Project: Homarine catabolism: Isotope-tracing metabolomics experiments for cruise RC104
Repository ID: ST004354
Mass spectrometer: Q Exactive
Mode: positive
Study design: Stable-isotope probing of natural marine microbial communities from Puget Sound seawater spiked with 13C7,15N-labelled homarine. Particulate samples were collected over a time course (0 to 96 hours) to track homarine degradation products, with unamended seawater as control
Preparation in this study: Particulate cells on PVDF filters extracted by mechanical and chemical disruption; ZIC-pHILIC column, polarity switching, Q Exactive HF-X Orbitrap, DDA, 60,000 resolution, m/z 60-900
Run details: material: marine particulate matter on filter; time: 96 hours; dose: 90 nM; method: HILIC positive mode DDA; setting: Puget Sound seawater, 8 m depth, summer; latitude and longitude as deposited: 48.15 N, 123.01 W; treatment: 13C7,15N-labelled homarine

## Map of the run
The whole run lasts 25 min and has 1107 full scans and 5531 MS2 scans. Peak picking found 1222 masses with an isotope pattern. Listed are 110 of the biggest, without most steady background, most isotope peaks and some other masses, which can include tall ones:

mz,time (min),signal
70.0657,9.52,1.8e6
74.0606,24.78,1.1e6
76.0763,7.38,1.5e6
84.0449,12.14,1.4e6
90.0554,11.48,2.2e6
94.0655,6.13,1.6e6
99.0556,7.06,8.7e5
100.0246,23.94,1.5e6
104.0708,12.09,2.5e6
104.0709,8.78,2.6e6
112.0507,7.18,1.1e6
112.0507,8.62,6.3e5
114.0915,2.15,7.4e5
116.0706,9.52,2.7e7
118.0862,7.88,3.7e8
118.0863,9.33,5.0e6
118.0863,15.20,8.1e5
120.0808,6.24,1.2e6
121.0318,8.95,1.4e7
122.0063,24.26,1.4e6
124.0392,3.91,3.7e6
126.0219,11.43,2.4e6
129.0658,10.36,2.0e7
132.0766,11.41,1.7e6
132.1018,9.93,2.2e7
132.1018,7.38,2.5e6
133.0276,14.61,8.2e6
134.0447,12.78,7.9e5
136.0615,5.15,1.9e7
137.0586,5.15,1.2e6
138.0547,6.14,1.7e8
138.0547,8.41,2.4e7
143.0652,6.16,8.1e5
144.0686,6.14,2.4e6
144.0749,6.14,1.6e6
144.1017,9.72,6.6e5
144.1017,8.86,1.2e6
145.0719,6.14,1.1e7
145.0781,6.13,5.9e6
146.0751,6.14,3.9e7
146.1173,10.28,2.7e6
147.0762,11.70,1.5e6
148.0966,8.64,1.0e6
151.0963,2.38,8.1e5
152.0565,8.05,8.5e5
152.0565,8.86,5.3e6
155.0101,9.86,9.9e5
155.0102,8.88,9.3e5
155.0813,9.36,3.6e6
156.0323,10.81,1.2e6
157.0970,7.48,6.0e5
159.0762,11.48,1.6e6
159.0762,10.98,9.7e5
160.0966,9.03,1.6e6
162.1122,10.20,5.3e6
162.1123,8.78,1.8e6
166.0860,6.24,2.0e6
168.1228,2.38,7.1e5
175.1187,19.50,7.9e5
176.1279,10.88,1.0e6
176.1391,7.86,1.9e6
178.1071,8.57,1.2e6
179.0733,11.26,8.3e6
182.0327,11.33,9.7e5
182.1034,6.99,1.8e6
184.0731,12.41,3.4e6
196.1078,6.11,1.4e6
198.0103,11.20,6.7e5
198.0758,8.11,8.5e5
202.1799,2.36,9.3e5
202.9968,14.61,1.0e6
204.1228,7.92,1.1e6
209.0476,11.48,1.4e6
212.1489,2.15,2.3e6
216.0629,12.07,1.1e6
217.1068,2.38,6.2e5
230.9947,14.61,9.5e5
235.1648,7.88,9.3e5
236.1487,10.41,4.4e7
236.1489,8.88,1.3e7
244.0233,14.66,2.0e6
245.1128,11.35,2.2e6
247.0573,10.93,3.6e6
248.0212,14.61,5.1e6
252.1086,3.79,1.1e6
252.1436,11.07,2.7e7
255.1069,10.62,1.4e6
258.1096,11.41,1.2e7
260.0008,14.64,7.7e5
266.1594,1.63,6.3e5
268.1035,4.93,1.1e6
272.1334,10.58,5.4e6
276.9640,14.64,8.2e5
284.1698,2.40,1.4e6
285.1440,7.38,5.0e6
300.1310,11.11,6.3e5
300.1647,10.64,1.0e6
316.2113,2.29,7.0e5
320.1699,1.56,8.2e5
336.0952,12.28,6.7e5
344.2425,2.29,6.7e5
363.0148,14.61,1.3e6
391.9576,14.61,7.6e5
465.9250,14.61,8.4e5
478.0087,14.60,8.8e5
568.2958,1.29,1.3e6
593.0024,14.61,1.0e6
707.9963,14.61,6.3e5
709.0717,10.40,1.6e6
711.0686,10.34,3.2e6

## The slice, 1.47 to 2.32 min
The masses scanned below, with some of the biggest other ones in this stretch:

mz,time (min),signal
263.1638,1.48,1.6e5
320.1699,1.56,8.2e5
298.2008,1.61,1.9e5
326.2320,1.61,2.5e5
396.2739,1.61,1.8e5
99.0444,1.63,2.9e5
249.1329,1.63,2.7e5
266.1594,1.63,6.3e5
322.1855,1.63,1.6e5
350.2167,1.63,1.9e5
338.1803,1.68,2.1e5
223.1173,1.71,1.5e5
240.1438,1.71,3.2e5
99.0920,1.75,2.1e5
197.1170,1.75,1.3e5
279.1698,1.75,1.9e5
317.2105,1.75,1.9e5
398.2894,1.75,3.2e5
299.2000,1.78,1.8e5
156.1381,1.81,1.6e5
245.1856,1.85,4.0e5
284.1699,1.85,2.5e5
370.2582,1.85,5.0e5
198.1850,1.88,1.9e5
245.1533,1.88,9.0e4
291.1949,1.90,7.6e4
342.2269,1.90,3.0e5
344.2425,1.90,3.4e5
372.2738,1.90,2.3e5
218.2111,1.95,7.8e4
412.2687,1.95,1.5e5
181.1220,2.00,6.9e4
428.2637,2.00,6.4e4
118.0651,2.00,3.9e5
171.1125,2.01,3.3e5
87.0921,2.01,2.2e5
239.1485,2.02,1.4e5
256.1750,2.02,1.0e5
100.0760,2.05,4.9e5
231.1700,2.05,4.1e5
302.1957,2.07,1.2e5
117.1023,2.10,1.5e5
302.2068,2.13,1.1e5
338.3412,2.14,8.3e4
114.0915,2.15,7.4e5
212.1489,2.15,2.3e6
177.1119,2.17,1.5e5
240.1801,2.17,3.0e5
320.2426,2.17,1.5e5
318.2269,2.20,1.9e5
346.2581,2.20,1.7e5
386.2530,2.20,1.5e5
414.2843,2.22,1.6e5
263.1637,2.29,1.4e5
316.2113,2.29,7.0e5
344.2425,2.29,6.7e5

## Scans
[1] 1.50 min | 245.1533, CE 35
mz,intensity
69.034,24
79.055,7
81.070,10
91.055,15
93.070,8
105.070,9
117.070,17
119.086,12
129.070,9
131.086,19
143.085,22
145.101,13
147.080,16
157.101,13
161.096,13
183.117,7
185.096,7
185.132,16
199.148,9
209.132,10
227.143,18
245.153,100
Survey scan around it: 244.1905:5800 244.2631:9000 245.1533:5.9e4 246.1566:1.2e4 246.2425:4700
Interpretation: Mass differences fit H2O to 227.143, 2 H2O to 209.132, CH2O2 to 199.148, C2H4O2 to 185.132. Low-mass fragments fit 143.085 C11H11+, 131.086 C10H11+, 129.070 C10H9+, 119.086 C9H11+, 117.070 C9H9+, 105.070 C8H9+, 93.070 C7H9+, 91.055 C7H7+, 81.070 C6H9+, 79.055 C6H7+. Possible markers: 91.055 (benzyl or tropylium). No confident formula. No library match.

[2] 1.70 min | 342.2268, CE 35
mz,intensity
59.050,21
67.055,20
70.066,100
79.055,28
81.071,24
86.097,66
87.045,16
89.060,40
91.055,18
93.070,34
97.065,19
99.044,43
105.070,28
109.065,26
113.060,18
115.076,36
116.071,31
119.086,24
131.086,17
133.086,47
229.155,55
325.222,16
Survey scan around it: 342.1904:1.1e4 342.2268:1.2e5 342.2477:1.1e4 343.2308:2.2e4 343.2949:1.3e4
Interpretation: Ion formula probably C18H32NO5+. This ion alone may not settle the call. Estimated probability 0.71.
Peak assignments:
131.086 = C10H11+
119.086 = C9H11+
116.071 = C5H10NO2+
115.076 = C6H11O2+
113.060 = C6H9O2+
109.065 = C7H9O+
105.070 = C8H9+
99.044 = C5H7O2+
97.065 = C6H9O+
93.070 = C7H9+
91.055 = C7H7+
87.045 = C4H7O2+
86.097 = C5H12N+
81.071 = C6H9+
79.055 = C6H7+
70.066 = C4H8N+
67.055 = C5H7+
59.050 = C3H7O+

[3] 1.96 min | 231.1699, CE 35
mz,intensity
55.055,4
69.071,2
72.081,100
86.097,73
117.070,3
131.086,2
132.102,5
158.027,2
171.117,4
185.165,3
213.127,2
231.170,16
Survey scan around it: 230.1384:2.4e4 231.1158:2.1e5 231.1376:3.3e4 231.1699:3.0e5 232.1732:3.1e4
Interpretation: Tentatively ValylIsoleucine, CCC(C)C(NC(=O)C(N)C(C)C)C(=O)O or a related isomer (C11H22N2O3, [M+H]+). Estimated probability 0.54. Likely class: Carboxylic acids and derivatives.
Peak assignments:
231.170 = C11H23N2O3+ precursor
132.102 = C6H14NO2+ loss of C5H9NO
86.097 = C5H12N+ loss of C6H11NO3
72.081 = C4H10N+ loss of C7H13NO3

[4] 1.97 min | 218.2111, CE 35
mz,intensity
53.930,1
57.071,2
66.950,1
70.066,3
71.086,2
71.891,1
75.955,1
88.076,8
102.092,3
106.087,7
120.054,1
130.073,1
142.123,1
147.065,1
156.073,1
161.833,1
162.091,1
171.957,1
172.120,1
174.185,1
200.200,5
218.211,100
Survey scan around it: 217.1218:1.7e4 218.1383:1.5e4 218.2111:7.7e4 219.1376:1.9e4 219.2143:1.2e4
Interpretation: [M+H]+ of C12H27NO2; best candidate, uncertain: 2-[2-hydroxyethyl(octyl)amino]ethanol, CCCCCCCCN(CCO)CCO. Estimated probability 0.57. Likely class: Organonitrogen compounds.
Possible structures (probability):
2-[2-hydroxyethyl(octyl)amino]ethanol, CCCCCCCCN(CCO)CCO as [M+H]+, p=57%
Dodecanoic acid, CCCCCCCCCCCC(=O)O as [M+NH4]+, p=7%
something else, p=36%
Peak assignments:
218.211 = C12H28NO2+ precursor
200.200 = C12H26NO+ loss of H2O
174.185 = C10H24NO+ loss of C2H4O
106.087 = C4H12NO2+ loss of C8H16
102.092 = C5H12NO+ loss of C7H16O
88.076 = C4H10NO+ loss of C8H18O
71.086 = C5H11+ loss of C7H17NO2
70.066 = C4H8N+
57.071 = C4H9+ loss of C8H19NO2

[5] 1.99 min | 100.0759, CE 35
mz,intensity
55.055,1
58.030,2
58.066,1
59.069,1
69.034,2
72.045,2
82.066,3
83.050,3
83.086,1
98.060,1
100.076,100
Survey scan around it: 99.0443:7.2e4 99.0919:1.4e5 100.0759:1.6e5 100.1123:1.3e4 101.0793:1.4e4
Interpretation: Ion C5H10NO+, likely [M+H]+ of C5H9NO; structure open. Estimated probability 0.85.
Possible structures for C5H9NO [M+H]+ (probability):
Butyl isocyanate, CCCCN=C=O, p=8%
4-ethylazetidin-2-one, CCC1CC(=O)N1, p=7%
something else, p=85%
Peak assignments:
100.076 = C5H10NO+ precursor
83.050 = C5H7O+ loss of NH3
82.066 = C5H8N+ loss of H2O
72.045 = C3H6NO+ loss of C2H4
69.034 = C4H5O+ loss of CH5N
58.066 = C3H8N+ loss of C2H2O
58.030 = C2H4NO+ loss of C3H6
55.055 = C4H7+ loss of CH3NO

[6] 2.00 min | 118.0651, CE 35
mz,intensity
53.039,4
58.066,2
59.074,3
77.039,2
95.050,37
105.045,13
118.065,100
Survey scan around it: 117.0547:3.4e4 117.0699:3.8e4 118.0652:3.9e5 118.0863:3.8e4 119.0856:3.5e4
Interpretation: Ion formula probably C8H8N+.

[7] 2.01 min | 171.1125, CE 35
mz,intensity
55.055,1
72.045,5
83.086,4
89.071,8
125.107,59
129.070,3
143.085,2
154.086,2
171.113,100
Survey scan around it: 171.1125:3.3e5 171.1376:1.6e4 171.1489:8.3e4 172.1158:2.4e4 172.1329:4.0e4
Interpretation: Ion C8H15N2O2+, likely [M+H]+ of C8H14N2O2; structure open. Estimated probability 0.85. Likely class: Carboxylic acids and derivatives.
Peak assignments:
171.113 = C8H15N2O2+ precursor
125.107 = C7H13N2+ loss of CH2O2
89.071 = C3H9N2O+ loss of C5H6O
83.086 = C6H11+ loss of C2H4N2O2
72.045 = C3H6NO+ loss of C5H9NO

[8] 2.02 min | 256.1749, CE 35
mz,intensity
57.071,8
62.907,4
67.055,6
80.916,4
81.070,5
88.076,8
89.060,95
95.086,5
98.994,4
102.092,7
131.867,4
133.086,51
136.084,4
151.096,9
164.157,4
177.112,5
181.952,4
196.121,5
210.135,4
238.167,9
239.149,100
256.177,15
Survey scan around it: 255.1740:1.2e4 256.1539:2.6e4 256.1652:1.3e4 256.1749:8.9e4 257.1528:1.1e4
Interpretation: Likely pentaethylene glycol, OCCOCCOCCOCCOCCO (C10H22O6, [M+NH4]+). Estimated probability 0.88. Likely class: Organooxygen compounds.
Possible structures for C10H22O6 [M+NH4]+ (probability):
pentaethylene glycol, OCCOCCOCCOCCOCCO, p=88%
something else, p=12%
Peak assignments:
256.177 = C10H26NO6+ precursor
239.149 = C10H23O6+ loss of NH3
177.112 = C8H17O4+ (*CCOCCOCCOCCO)
151.096 = C6H15O4+ (*OCCOCCOCCO)
133.086 = C6H13O3+ (*CCOCCOCCO)
95.086 = C7H11+
89.060 = C4H9O2+ (*CCOCCO)
81.070 = C6H9+
67.055 = C5H7+
57.071 = C4H9+

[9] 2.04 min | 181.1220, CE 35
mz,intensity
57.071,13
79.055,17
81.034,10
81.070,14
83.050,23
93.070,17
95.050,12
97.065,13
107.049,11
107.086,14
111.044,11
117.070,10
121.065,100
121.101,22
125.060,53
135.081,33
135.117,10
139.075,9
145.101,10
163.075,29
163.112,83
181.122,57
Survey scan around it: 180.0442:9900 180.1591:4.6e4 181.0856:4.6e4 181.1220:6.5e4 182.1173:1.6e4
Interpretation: Ion C11H17O2+, likely [M+H]+ of C11H16O2; structure open. Estimated probability 0.82.
Peak assignments:
181.122 = C11H17O2+ precursor
163.112 = C11H15O+ loss of H2O
145.101 = C11H13+ loss of 2 H2O
139.075 = C8H11O2+ loss of C3H6
135.117 = C10H15+ loss of CH2O2
135.081 = C9H11O+ loss of C2H6O
125.060 = C7H9O2+ loss of C4H8
121.101 = C9H13+ loss of C2H4O2
121.065 = C8H9O+ loss of C3H8O
117.070 = C9H9+
111.044 = C6H7O2+ loss of C5H10
107.086 = C8H11+ loss of C3H6O2
107.049 = C7H7O+ loss of C4H10O
97.065 = C6H9O+ loss of C5H8O
95.050 = C6H7O+ loss of C5H10O
93.070 = C7H9+ loss of C4H8O2
83.050 = C5H7O+ loss of C6H10O
81.070 = C6H9+ loss of C5H8O2
81.034 = C5H5O+ loss of C6H12O
79.055 = C6H7+ loss of C5H10O2
57.071 = C4H9+ loss of C7H8O2

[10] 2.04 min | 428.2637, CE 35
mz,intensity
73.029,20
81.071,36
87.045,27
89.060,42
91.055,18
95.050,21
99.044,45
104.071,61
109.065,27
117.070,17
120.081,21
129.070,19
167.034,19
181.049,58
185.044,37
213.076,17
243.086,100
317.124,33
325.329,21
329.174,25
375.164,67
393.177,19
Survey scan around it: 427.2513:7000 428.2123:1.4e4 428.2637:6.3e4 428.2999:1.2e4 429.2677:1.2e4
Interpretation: Ion formula probably C22H38NO7+. Estimated probability 0.69.
Peak assignments:
243.086 = C11H15O6+ loss of C11H23NO
213.076 = C10H13O5+
185.044 = C8H9O5+
181.049 = C9H9O4+
167.034 = C8H7O4+
129.070 = C10H9+
120.081 = C8H10N+
117.070 = C9H9+
109.065 = C7H9O+
104.071 = C4H10NO2+
99.044 = C5H7O2+
95.050 = C6H7O+
91.055 = C7H7+
89.060 = C4H9O2+
87.045 = C4H7O2+
81.071 = C6H9+
73.029 = C3H5O2+

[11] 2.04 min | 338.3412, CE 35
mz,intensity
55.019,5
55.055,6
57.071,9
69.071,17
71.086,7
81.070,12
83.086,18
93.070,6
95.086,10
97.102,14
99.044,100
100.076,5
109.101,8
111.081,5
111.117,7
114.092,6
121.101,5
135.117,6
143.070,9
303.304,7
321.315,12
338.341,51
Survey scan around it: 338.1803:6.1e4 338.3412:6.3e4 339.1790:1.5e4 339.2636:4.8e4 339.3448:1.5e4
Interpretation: Ion formula C22H44NO+; adduct and structure open. The spectrum may be mixed.

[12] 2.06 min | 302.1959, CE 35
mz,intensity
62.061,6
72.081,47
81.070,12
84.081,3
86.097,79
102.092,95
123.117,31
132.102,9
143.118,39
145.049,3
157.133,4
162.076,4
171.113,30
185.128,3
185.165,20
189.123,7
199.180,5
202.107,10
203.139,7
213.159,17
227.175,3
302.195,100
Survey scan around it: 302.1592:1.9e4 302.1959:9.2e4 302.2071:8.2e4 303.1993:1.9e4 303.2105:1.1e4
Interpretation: Ion formula probably C15H28NO5+. Estimated probability 0.74. The spectrum may be mixed.
Possible structures for C15H27NO5 [M+H]+ (probability):
CC1(C)CC(OC(=O)CCC(=O)O)CC(C)(C)N1CCO, p=17%
CCON1C(C)(C)CC(OC(=O)CCC(=O)O)CC1(C)C, p=5%
something else, p=78%
Peak assignments:
302.195 = C15H28NO5+ precursor
202.107 = C9H16NO4+ loss of C6H12O
132.102 = C6H14NO2+ loss of C9H14O3
123.117 = C9H15+ loss of C6H13NO5
102.092 = C5H12NO+
86.097 = C5H12N+
81.070 = C6H9+
72.081 = C4H10N+
62.061 = C2H8NO+

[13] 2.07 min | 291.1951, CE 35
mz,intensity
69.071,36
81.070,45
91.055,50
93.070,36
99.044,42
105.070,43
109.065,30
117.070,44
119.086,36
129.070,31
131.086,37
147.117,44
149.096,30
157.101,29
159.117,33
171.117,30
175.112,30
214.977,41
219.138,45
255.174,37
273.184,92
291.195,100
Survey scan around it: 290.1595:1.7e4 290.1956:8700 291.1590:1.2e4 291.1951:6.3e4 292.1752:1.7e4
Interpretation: Ion formula C18H27O3+; adduct and structure open. Estimated probability 1.00.
Peak assignments:
291.195 = C18H27O3+ precursor
273.184 = C18H25O2+ loss of H2O
255.174 = C18H23O+ loss of 2 H2O
219.138 = C14H19O2+ loss of C4H8O
175.112 = C12H15O+ loss of C6H12O2
171.117 = C13H15+ loss of C5H12O3
159.117 = C12H15+ loss of C6H12O3
157.101 = C12H13+ loss of C6H14O3
149.096 = C10H13O+ loss of C8H14O2
147.117 = C11H15+ loss of C7H12O3
131.086 = C10H11+ loss of C8H16O3
129.070 = C10H9+ loss of C8H18O3
119.086 = C9H11+ loss of C9H16O3
117.070 = C9H9+ loss of C9H18O3
109.065 = C7H9O+ loss of C11H18O2
105.070 = C8H9+ loss of C10H18O3
99.044 = C5H7O2+ loss of C13H20O
93.070 = C7H9+ loss of C11H18O3
91.055 = C7H7+
81.070 = C6H9+
69.071 = C5H9+

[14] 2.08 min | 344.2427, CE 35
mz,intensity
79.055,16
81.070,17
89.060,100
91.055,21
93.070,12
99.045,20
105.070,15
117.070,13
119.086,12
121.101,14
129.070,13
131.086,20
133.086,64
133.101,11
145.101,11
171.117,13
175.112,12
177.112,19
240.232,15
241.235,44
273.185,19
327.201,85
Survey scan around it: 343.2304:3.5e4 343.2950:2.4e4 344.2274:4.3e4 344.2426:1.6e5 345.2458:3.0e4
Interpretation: Ion C18H34NO5+, likely [M+NH4]+ of C18H30O5; structure open. Estimated probability 0.75.
Peak assignments:
273.185 = C18H25O2+
240.232 = C15H30NO+ loss of C3H4O4
175.112 = C12H15O+
171.117 = C13H15+
145.101 = C11H13+
133.101 = C10H13+
131.086 = C10H11+
129.070 = C10H9+
121.101 = C9H13+
119.086 = C9H11+
117.070 = C9H9+
105.070 = C8H9+
99.045 = C5H7O2+
93.070 = C7H9+
91.055 = C7H7+
81.070 = C6H9+
79.055 = C6H7+

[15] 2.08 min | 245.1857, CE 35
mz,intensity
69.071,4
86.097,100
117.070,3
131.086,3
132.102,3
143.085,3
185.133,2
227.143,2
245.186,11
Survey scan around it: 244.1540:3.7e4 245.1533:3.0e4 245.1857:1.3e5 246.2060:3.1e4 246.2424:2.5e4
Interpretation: Ion C12H25N2O3+, likely [M+H]+ of C12H24N2O3; structure open. Estimated probability 0.97. Likely class: Carboxylic acids and derivatives.
Possible structures for C12H24N2O3 [M+H]+ (probability):
Isoleucylisoleucine, CCC(C)C(N)C(=O)NC(C(=O)O)C(C)CC, p=6%
Leucylleucine, CC(C)CC(N)C(=O)NC(CC(C)C)C(=O)O, p=5%
H-Leu-Ile-OH, CCC(C)C(NC(=O)C(N)CC(C)C)C(=O)O, p=5%
H-Ile-Leu-OH, CCC(C)C(N)C(=O)NC(CC(C)C)C(=O)O, p=4%
something else, p=80%
Peak assignments:
245.186 = C12H25N2O3+ precursor
86.097 = C5H12N+ loss of C7H13NO3
69.071 = C5H9+ loss of C7H16N2O3

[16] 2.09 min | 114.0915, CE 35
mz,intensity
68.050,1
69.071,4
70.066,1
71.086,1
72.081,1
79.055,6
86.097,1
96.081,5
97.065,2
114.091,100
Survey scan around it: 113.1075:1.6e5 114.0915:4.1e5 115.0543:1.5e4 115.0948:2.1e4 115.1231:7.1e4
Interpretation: Likely Caprolactam, OC1=NCCCCC1 (C6H11NO, [M+H]+). Estimated probability 0.71.
Possible structures for C6H11NO [M+H]+ (probability):
Caprolactam, OC1=NCCCCC1, p=71%
something else, p=29%
Peak assignments:
114.091 = C6H12NO+ precursor
97.065 = C6H9O+ loss of NH3
96.081 = C6H10N+ loss of H2O
86.097 = C5H12N+ loss of CO
79.055 = C6H7+ loss of H2O + NH3
72.081 = C4H10N+ loss of C2H2O
71.086 = C5H11+ loss of HNCO
70.066 = C4H8N+ loss of C2H4O
69.071 = C5H9+ loss of CH3NO
68.050 = C4H6N+ loss of C2H6O

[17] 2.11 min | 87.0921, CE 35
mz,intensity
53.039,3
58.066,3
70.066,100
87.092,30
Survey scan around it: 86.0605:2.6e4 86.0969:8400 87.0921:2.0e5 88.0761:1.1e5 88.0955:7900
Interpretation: Ion C4H11N2+, likely [M+H]+ of C4H10N2; structure open. Estimated probability 0.85.
Possible structures for C4H10N2 [M+H]+ (probability):
2-methylprop-1-ene-1,1-diamine, CC(C)=C(N)N, p=11%
1-imino-2-methylpropan-2-amine, CC(C)(N)C=N, p=4%
but-3-ene-1,1-diamine, C=CCC(N)N, p=4%
2-(methylideneamino)propan-2-amine, C=NC(C)(C)N, p=4%
pyrrolidin-3-amine, NC1CCNC1, p=3%
something else, p=74%
Peak assignments:
87.092 = C4H11N2+ precursor
70.066 = C4H8N+ loss of NH3

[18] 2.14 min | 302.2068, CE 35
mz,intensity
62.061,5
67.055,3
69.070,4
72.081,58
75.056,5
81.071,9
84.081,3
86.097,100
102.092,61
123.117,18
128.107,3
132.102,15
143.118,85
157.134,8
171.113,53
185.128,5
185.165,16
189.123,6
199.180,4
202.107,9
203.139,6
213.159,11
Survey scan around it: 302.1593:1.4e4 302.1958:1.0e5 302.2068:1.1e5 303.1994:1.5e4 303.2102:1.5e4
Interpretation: Ion C14H28N3O4+, likely [M+H]+ of C14H27N3O4; structure open. Estimated probability 0.94.
Peak assignments:
213.159 = C11H21N2O2+ loss of C3H7NO2
203.139 = C9H19N2O3+ loss of C5H9NO
202.107 = C9H16NO4+ loss of C5H12N2
189.123 = C8H17N2O3+ loss of C6H11NO
185.165 = C10H21N2O+ loss of C4H7NO3
185.128 = C9H17N2O2+ loss of C5H11NO2
171.113 = C8H15N2O2+ loss of C6H13NO2
157.134 = C8H17N2O+ loss of C6H11NO3
143.118 = C7H15N2O+ loss of C7H13NO3
132.102 = C6H14NO2+ loss of C8H14N2O2
123.117 = C9H15+ loss of C5H13N3O4
102.092 = C5H12NO+
86.097 = C5H12N+
81.071 = C6H9+
75.056 = C2H7N2O+
72.081 = C4H10N+
62.061 = C2H8NO+

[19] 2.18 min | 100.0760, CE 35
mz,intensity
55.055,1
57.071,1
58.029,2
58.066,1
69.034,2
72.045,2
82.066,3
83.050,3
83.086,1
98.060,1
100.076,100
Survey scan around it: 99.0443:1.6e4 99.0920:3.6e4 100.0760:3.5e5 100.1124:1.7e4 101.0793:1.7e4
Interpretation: Ion C5H10NO+, likely [M+H]+ of C5H9NO; structure open. Estimated probability 0.86.
Possible structures for C5H9NO [M+H]+ (probability):
Butyl isocyanate, CCCCN=C=O, p=16%
4-ethylazetidin-2-one, CCC1CC(=O)N1, p=7%
something else, p=77%
Peak assignments:
100.076 = C5H10NO+ precursor
83.050 = C5H7O+ loss of NH3
82.066 = C5H8N+ loss of H2O
72.045 = C3H6NO+ loss of C2H4
69.034 = C4H5O+ loss of CH5N
58.066 = C3H8N+ loss of C2H2O
58.029 = C2H4NO+ loss of C3H6
57.071 = C4H9+ loss of HNCO
55.055 = C4H7+ loss of CH3NO

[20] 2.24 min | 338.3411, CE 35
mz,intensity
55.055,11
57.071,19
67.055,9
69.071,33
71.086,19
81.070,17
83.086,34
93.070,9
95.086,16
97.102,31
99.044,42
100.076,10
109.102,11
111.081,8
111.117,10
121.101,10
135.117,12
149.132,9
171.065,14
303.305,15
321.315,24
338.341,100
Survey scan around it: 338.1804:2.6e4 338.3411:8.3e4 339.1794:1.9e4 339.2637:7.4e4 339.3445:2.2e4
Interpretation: Ion formula C22H44NO+; adduct and structure open. Estimated probability 1.00.
Peak assignments:
338.341 = C22H44NO+ precursor
303.305 = C22H39+ loss of H2O + NH3
149.132 = C11H17+
135.117 = C10H15+
121.101 = C9H13+
111.117 = C8H15+
111.081 = C7H11O+
109.102 = C8H13+
100.076 = C5H10NO+
97.102 = C7H13+
95.086 = C7H11+
93.070 = C7H9+
83.086 = C6H11+
81.070 = C6H9+
71.086 = C5H11+
69.071 = C5H9+
67.055 = C5H7+
57.071 = C4H9+
55.055 = C4H7+

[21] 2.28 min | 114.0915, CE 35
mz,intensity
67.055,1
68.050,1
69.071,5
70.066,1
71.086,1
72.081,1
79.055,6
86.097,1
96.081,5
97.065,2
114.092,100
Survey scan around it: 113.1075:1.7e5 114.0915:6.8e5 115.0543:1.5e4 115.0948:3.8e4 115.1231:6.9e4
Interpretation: C6H11NO, seen as [M+H]+. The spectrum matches Caprolactam, O=C1CCCCCN1 (MSI level 2). Class: Lactams.
Peak assignments:
114.092 = C6H12NO+ precursor
97.065 = C6H9O+ loss of NH3
96.081 = C6H10N+ loss of H2O
86.097 = C5H12N+ loss of CO
79.055 = C6H7+ loss of H2O + NH3
72.081 = C4H10N+ loss of C2H2O
71.086 = C5H11+ loss of HNCO
69.071 = C5H9+ loss of CH3NO
68.050 = C4H6N+ loss of C2H6O
67.055 = C5H7+ loss of CH5NO

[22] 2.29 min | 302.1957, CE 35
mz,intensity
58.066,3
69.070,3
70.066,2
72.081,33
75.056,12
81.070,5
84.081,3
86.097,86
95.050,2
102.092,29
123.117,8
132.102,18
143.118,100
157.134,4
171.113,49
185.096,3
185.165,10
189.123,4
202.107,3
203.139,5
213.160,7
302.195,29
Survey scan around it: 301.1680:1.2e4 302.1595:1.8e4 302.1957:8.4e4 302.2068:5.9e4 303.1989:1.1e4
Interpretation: Ion formula C15H28NO5+; adduct and structure open. This scan alone may not settle the call. The spectrum may be mixed.

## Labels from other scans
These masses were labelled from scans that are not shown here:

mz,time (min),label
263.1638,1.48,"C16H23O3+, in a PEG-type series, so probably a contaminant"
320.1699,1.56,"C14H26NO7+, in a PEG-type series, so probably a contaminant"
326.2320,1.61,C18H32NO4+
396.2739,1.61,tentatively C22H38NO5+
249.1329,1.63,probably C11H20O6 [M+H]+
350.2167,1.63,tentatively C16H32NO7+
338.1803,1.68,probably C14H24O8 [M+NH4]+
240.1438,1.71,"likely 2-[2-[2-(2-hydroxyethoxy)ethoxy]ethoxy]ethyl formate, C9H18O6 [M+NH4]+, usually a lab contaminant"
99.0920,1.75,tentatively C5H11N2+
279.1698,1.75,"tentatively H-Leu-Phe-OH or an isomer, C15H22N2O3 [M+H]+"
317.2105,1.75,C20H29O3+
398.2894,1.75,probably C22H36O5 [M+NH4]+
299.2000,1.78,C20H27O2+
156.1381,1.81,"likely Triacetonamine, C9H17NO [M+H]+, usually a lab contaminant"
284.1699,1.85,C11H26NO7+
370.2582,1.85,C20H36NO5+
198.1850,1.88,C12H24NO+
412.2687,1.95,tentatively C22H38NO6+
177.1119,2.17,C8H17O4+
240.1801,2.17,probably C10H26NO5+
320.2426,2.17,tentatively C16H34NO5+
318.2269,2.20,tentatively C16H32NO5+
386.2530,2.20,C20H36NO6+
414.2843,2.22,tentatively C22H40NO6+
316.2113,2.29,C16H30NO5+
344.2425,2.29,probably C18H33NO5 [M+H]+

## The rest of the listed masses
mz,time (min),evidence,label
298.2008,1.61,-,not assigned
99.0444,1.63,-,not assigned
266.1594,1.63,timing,probably [M+NH4]+ of the molecule that gives 249.1329 (C11H20O6)
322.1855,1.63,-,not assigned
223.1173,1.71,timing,"probably [M+H]+ of the molecule that gives 240.1438 (C9H18O6), usually a lab contaminant"
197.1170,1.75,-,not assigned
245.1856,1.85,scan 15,probably C12H24N2O3 [M+H]+
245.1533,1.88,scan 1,not assigned
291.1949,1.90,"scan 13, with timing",probably [M+H-2H2O]+ of the molecule that gives 344.2425 (C18H30O5)
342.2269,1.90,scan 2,tentatively C18H32NO5+
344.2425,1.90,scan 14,probably C18H30O5 [M+NH4]+
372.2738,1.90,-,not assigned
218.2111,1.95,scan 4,"tentatively 2-[2-hydroxyethyl(octyl)amino]ethanol, C12H27NO2 [M+H]+, usually a lab contaminant"
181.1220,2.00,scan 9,probably C11H16O2 [M+H]+
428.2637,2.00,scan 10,tentatively C22H38NO7+
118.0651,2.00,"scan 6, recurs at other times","tentatively C8H8N+ (perhaps background, or a peak's tail)"
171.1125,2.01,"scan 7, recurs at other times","probably C8H14N2O2 [M+H]+ (perhaps background, or a peak's tail)"
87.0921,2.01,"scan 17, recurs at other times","probably C4H10N2 [M+H]+ (perhaps background, or a peak's tail)"
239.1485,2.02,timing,"probably [M+H]+ of the molecule that gives 256.1750 (likely pentaethylene glycol), usually a lab contaminant"
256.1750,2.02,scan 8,"likely pentaethylene glycol, C10H22O6 [M+NH4]+, usually a lab contaminant"
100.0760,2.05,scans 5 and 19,probably C5H9NO [M+H]+
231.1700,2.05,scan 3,"tentatively ValylIsoleucine or an isomer, C11H22N2O3 [M+H]+"
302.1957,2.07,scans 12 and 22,tentatively C15H28NO5+ (the spectrum may be mixed)
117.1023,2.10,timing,probably [M+NH4]+ of the molecule that gives 100.0760 (C5H9NO)
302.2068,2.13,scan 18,probably C14H27N3O4 [M+H]+
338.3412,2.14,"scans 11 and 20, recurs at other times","probably C22H44NO+ (the spectrum may be mixed) (perhaps background, or a peak's tail)"
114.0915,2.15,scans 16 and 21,"likely Caprolactam, C6H11NO [M+H]+, usually a lab contaminant"
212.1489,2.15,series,"likely an ethoxylated polymer, in a series 44.026 Da apart in neutral mass"
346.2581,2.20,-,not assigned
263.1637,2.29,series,"likely an ethoxylated polymer, in a series 44.026 Da apart in neutral mass"

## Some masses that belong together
- At 1.63 min, 2 masses probably come from one molecule, C11H20O6: 249.1329 [M+H]+ and 266.1594 [M+NH4]+.
- At 1.71 min, 2 masses probably come from one molecule, likely 2-[2-[2-(2-hydroxyethoxy)ethoxy]ethoxy]ethyl formate (C9H18O6), usually a lab contaminant: 240.1438 [M+NH4]+ and 223.1173 [M+H]+.
- At 1.90 min, 2 masses probably come from one molecule, C18H30O5: 344.2425 [M+NH4]+ and 291.1949 [M+H-2H2O]+.
- At 2.02 min, 2 masses probably come from one molecule, likely pentaethylene glycol (C10H22O6), usually a lab contaminant: 256.1750 [M+NH4]+ and 239.1485 [M+H]+.
- At 2.05 min, 2 masses probably come from one molecule, C5H9NO: 100.0760 [M+H]+ and 117.1023 [M+NH4]+.